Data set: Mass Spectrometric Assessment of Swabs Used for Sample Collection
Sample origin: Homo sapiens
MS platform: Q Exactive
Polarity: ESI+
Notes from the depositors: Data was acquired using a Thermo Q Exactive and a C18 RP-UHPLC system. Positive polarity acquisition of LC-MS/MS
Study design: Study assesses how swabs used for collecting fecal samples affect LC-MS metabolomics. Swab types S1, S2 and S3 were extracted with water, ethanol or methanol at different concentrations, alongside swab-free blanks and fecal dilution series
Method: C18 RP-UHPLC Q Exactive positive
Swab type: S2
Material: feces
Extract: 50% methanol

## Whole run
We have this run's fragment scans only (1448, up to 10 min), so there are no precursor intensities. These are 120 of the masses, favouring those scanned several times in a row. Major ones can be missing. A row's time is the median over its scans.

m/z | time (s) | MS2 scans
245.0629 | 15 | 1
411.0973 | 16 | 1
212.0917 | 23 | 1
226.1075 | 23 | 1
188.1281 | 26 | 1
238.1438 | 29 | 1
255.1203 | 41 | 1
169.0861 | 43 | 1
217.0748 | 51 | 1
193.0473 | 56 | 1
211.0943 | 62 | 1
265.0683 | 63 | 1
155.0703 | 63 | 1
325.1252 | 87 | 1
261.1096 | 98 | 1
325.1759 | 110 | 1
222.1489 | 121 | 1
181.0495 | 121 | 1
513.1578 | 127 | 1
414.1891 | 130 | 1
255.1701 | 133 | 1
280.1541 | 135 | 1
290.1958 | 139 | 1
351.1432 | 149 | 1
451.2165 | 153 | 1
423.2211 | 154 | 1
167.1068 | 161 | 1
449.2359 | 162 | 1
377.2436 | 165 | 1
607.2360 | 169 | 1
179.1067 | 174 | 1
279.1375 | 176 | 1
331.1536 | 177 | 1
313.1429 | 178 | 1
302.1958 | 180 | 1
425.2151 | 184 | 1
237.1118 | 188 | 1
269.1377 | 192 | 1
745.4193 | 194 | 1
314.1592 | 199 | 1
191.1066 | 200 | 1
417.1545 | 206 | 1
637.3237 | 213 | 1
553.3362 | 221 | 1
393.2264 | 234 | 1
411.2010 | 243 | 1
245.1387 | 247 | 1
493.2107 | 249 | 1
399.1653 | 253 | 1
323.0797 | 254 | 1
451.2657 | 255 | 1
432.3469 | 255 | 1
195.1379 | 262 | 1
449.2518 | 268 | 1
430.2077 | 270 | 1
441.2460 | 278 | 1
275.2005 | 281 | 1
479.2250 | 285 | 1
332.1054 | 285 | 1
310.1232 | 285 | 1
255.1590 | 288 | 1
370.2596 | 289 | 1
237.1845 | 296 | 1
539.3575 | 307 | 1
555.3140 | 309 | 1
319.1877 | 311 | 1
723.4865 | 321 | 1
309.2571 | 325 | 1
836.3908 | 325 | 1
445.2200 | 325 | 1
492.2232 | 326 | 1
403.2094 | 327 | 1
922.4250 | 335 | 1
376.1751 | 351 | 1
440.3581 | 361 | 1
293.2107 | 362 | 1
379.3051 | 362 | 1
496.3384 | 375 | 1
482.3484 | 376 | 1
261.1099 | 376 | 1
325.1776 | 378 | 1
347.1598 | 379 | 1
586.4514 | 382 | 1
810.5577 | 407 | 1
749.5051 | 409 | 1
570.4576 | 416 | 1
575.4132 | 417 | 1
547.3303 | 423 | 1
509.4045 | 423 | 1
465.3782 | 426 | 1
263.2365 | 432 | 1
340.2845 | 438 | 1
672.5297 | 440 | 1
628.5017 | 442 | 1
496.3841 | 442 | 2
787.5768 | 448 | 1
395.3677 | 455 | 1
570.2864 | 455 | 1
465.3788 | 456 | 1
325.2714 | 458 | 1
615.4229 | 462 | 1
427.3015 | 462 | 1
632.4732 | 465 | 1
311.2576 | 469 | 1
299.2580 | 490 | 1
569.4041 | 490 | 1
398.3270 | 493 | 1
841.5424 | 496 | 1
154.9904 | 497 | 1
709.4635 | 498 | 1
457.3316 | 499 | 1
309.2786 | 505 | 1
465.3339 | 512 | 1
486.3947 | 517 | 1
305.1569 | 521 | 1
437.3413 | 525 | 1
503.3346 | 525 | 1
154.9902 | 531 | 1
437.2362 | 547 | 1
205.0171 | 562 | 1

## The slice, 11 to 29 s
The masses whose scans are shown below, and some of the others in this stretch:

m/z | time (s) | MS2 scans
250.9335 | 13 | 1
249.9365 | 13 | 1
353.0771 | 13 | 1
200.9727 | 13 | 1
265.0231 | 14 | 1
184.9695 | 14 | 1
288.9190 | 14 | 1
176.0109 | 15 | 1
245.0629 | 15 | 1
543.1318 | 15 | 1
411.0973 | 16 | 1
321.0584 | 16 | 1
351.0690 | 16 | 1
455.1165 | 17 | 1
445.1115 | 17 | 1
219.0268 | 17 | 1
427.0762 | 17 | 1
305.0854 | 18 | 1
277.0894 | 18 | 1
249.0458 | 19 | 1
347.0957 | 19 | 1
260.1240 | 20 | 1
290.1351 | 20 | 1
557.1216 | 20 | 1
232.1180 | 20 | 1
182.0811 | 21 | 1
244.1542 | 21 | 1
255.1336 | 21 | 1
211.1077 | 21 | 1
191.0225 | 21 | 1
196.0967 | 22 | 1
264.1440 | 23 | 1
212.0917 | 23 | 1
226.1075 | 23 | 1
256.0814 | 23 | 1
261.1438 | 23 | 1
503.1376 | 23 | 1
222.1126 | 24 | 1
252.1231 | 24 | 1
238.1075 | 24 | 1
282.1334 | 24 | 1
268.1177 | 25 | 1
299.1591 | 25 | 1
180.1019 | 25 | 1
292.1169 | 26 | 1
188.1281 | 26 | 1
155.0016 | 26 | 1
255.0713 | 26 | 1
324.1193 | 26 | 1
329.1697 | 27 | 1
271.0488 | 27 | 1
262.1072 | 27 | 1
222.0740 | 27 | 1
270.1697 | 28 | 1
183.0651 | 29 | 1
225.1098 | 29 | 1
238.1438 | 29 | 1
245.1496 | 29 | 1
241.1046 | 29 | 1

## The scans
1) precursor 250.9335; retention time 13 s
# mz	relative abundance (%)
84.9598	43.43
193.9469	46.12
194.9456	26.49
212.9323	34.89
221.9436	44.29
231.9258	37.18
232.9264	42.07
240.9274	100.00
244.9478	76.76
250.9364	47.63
Reads as inorganic or metal-containing ion. Confidence 0.80.

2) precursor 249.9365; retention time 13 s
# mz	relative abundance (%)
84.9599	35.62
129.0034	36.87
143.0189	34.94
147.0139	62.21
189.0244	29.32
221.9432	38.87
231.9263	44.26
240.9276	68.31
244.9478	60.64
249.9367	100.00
Neutral losses: H2O to 231.9263, CO to 221.9432.

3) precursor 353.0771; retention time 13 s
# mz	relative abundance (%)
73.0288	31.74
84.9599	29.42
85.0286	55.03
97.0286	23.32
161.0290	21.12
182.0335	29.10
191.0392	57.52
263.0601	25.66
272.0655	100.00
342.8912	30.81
Low-mass fragments fit 97.0286 C5H5O2+, 85.0286 C4H5O2+, 73.0288 C3H5O2+.

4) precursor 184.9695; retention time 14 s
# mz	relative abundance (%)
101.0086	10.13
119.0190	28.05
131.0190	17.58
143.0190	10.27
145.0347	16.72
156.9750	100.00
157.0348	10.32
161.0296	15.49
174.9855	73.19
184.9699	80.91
Neutral losses: CO to 156.9750.

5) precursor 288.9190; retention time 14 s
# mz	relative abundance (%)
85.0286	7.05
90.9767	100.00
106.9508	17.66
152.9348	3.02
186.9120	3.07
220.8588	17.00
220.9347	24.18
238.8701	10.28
Reads as inorganic or metal-containing ion. Confidence 0.80.

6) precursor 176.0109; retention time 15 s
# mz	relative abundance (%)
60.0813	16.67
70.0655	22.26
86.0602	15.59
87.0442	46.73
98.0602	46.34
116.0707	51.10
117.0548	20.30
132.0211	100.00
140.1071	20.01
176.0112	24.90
Neutral losses: CO2 to 132.0211. Low-mass fragments fit 87.0442 C4H7O2+.

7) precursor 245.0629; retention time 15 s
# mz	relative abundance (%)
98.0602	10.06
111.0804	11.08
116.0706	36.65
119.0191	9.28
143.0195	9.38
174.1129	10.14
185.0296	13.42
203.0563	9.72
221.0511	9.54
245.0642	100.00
Low-mass fragments fit 98.0602 C5H8NO+.

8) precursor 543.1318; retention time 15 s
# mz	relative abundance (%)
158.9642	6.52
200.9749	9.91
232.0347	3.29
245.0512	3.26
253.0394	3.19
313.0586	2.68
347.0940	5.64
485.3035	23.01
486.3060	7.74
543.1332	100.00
Ion formula C21H28NaO15+; adduct and structure open. A better scan would help confirm this.

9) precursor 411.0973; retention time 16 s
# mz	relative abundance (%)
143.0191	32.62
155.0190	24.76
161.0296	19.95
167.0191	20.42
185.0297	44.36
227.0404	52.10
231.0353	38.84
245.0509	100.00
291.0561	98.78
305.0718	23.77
Neutral losses: C6H12O6 to 231.0353. Candidate ion formulas, none certain: C16H19N4O7S+, score 0.09.

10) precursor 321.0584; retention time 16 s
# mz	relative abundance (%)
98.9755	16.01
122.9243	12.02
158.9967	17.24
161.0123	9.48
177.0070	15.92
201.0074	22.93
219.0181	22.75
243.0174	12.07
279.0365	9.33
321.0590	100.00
Reads as metal adduct ion. Confidence 0.51.

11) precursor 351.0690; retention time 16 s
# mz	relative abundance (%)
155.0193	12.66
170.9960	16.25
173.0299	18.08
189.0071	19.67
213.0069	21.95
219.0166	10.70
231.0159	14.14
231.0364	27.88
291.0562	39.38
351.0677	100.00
No annotation.

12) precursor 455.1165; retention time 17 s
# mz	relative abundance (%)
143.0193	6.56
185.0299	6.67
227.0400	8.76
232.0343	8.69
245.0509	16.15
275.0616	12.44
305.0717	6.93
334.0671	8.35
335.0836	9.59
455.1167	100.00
Unknown.

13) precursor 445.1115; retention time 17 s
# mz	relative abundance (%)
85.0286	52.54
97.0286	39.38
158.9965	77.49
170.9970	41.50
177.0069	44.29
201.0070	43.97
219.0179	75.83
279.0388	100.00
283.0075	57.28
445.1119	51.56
Low-mass fragments fit 97.0286 C5H5O2+, 85.0286 C4H5O2+.

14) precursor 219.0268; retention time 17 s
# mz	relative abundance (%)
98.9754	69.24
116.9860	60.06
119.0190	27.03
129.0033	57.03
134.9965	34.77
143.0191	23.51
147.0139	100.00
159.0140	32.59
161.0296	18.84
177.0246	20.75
No confident match or formula.

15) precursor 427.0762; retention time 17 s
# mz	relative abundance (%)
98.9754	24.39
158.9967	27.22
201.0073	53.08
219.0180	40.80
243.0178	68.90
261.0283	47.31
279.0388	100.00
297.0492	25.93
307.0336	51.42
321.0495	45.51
Candidate ion formulas, none certain: C11H25O13P2+, score 0.16.

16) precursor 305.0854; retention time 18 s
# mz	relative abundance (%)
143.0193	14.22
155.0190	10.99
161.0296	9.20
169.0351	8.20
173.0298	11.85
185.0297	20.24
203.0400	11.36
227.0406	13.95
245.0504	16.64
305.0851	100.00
Unknown.

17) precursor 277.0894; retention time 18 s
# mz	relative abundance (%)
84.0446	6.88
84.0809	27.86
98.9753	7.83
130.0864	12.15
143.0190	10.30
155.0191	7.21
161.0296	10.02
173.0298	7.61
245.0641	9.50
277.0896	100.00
Neutral losses: CH4O to 245.0641. Low-mass fragments fit 130.0864 C6H12NO2+, 84.0809 C5H10N+, 84.0446 C4H6NO+.

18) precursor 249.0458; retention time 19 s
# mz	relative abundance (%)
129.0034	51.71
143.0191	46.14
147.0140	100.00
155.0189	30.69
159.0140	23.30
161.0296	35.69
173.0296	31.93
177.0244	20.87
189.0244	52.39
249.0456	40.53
Neutral losses: C2H4O2 to 189.0244.

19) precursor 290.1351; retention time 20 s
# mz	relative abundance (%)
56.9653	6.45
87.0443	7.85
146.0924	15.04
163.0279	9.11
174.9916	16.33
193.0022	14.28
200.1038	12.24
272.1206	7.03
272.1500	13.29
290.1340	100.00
Tentative composition C11H20N3O6+. A better scan would help confirm this.

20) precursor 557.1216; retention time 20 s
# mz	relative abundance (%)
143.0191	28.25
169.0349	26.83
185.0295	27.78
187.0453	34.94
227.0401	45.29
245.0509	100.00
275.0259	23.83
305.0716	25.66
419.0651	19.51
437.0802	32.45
Candidate ion formulas, none certain: C18H29N4O12S2+, score 0.10.

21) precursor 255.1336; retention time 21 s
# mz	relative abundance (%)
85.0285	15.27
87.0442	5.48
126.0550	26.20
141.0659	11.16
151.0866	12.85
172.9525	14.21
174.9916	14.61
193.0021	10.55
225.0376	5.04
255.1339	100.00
Likely formula C12H18N2O4 ([M+H]+, ion C12H19N2O4+). A better scan would help confirm this. Confidence 0.73.
Annotated peaks: 255.1339 precursor | 151.0866 C8H11N2O+ | 141.0659 C6H9N2O2+ | 126.0550 C6H8NO2+ | 87.0442 C4H7O2+ | 85.0285 C4H5O2+

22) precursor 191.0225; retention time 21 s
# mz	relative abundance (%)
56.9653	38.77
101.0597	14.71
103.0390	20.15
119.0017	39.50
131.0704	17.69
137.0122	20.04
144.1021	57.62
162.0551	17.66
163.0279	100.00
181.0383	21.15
Likely calcium adduct ion: CaC5H11O5+. A better scan would help confirm this. Confidence 0.92.

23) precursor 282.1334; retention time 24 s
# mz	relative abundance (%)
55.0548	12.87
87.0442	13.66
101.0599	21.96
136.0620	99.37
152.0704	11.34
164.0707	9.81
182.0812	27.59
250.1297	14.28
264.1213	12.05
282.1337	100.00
Tentative composition C14H20NO5+. Another ion of the same compound would help confirm this.

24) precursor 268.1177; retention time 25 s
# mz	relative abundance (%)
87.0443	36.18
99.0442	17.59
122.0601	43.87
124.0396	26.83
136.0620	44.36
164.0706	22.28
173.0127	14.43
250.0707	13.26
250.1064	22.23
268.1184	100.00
Neutral losses: C6H10O4 to 122.0601. Low-mass fragments fit 136.0620 C5H6N5+, 124.0396 C6H6NO2+, 122.0601 C7H8NO+, 99.0442 C5H7O2+, 87.0443 C4H7O2+.

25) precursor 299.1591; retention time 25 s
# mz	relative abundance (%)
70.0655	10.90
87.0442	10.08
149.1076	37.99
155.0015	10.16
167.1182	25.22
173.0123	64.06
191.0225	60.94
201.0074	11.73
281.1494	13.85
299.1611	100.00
Neutral losses: H2O to 281.1494, C5H8O4 to 167.1182. Low-mass fragments fit 167.1182 C9H15N2O+, 149.1076 C9H13N2+, 87.0442 C4H7O2+, 70.0655 C4H8N+.

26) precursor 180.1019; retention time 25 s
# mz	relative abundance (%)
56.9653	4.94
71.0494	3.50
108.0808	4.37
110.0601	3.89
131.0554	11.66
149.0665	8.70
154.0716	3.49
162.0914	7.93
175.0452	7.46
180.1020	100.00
Likely formula C10H13NO2 ([M+H]+, ion C10H14NO2+). Confidence 0.78.
Annotated peaks: 180.1020 precursor | 162.0914 C10H12NO+ | 110.0601 C6H8NO+ | 108.0808 C7H10N+ | 71.0494 C4H7O+

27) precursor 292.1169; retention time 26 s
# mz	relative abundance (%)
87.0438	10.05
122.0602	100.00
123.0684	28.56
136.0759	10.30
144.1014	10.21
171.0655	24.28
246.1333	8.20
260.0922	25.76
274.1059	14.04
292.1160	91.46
Neutral losses: H2O to 274.1059, CH4O to 260.0922. Candidate ion formulas, none certain: C15H18NO5+, score 0.89. If right, neutral C15H17NO5, [M+H]+. Under C15H18NO5+: fragment formulas: 260.0922 C14H14NO4+, 171.0655 C8H11O4+, 144.1014 C7H14NO2+, 136.0759 C8H10NO+, 122.0602 C7H8NO+, 87.0438 C4H7O2+.

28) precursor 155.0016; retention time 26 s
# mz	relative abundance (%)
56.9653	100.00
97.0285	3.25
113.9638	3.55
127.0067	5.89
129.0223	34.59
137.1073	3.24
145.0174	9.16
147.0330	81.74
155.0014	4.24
Likely calcium adduct ion: CaC5H7O3+. Confidence 0.52.

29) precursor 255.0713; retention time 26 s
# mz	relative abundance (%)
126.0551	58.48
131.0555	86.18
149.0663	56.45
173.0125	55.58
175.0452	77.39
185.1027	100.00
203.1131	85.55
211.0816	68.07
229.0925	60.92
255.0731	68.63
Neutral losses: CO2 to 211.0816. Low-mass fragments fit 126.0551 C6H8NO2+.

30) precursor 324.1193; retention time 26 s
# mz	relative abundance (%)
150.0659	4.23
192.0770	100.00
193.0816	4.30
Neutral losses: C5H8O4 to 192.0770. Candidate ion formulas, none certain: C14H18N3O6+, score 0.57. If right, neutral C14H17N3O6, [M+H]+. Under C14H18N3O6+: fragments: 192.0770 C9H10N3O2+, 150.0659 C7H8N3O+.

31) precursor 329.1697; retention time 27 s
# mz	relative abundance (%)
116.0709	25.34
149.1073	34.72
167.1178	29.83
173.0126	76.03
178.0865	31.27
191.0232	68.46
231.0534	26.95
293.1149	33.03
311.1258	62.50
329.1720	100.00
Neutral losses: C6H10O5 to 167.1178, C6H12O6 to 149.1073. Low-mass fragments fit 149.1073 C9H13N2+, 116.0709 C5H10NO2+.

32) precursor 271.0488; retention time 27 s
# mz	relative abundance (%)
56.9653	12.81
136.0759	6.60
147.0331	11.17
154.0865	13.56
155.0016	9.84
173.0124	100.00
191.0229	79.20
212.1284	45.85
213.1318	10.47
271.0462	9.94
Low-mass fragments fit 154.0865 C8H12NO2+, 136.0759 C8H10NO+.

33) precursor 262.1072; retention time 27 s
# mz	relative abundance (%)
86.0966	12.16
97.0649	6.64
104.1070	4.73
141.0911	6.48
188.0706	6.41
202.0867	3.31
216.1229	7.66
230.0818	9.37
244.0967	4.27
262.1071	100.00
Ion formula C14H16NO4+; adduct and structure open. Confidence 0.99.
Annotated peaks: 262.1071 precursor | 244.0967 C14H14NO3+ | 230.0818 C13H12NO3+ | 202.0867 C12H12NO2+ | 188.0706 C11H10NO2+ | 141.0911 C8H13O2+ | 97.0649 C6H9O+

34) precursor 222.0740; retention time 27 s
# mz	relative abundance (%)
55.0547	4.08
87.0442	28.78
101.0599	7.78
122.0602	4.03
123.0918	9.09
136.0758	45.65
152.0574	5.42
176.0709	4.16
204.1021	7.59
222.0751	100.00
Tentative composition C9H13NNaO4+. Confidence 0.89. Likely class: Carboxylic acids and derivatives. Another ion of the same compound would help confirm this.
Annotated peaks: 222.0751 precursor | 136.0758 C8H10NO+ | 122.0602 C7H8NO+ | 101.0599 C5H9O2+ | 87.0442 C4H7O2+ | 55.0547 C4H7+

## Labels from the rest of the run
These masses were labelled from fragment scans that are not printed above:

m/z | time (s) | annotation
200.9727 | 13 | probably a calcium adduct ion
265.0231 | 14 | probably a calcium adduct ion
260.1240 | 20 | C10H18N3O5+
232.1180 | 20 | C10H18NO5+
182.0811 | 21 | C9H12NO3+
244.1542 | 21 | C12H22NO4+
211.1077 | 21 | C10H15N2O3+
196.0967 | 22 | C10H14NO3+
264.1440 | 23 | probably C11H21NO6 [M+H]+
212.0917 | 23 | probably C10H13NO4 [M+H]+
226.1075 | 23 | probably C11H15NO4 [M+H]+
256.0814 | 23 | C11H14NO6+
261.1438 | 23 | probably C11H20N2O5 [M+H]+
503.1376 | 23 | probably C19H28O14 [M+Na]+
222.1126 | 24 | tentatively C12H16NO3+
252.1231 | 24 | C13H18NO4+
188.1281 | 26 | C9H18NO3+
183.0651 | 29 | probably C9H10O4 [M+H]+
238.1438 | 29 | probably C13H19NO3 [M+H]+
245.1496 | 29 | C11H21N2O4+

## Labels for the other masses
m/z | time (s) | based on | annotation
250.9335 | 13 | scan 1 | probably an inorganic or metal-containing ion
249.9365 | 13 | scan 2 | not assigned
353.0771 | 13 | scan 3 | not assigned
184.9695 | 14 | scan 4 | not assigned
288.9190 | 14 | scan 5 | probably an inorganic or metal-containing ion
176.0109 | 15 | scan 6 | not assigned
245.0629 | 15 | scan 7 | not assigned
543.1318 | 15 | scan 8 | probably C21H28NaO15+
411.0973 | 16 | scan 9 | not assigned
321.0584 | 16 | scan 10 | probably a metal adduct ion
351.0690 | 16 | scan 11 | not assigned
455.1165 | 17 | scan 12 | not assigned
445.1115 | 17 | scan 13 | not assigned
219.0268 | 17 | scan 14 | not assigned
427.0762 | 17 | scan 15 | not assigned
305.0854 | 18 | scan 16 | not assigned
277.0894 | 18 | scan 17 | not assigned
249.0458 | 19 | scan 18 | not assigned
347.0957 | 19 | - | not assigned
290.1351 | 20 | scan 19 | tentatively C11H20N3O6+
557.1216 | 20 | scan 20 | not assigned
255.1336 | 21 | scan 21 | probably C12H18N2O4 [M+H]+
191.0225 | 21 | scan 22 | probably a calcium adduct ion
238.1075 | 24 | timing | probably [M+H-NH3]+ of the molecule that gives 255.1336 (C12H18N2O4)
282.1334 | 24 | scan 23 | tentatively C14H20NO5+
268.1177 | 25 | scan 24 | not assigned
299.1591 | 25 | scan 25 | not assigned
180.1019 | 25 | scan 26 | probably C10H13NO2 [M+H]+
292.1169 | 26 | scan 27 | not assigned
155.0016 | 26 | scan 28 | probably a calcium adduct ion
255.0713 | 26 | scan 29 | not assigned
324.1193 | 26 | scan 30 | not assigned
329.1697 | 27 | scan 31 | not assigned
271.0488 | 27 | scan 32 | not assigned
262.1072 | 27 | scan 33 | C14H16NO4+
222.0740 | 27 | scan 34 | tentatively C9H13NNaO4+
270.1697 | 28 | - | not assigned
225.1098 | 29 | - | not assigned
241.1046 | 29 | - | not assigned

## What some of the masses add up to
- At 21 s, 2 masses probably come from one molecule, C12H18N2O4: 255.1336 [M+H]+ and 238.1075 [M+H-NH3]+.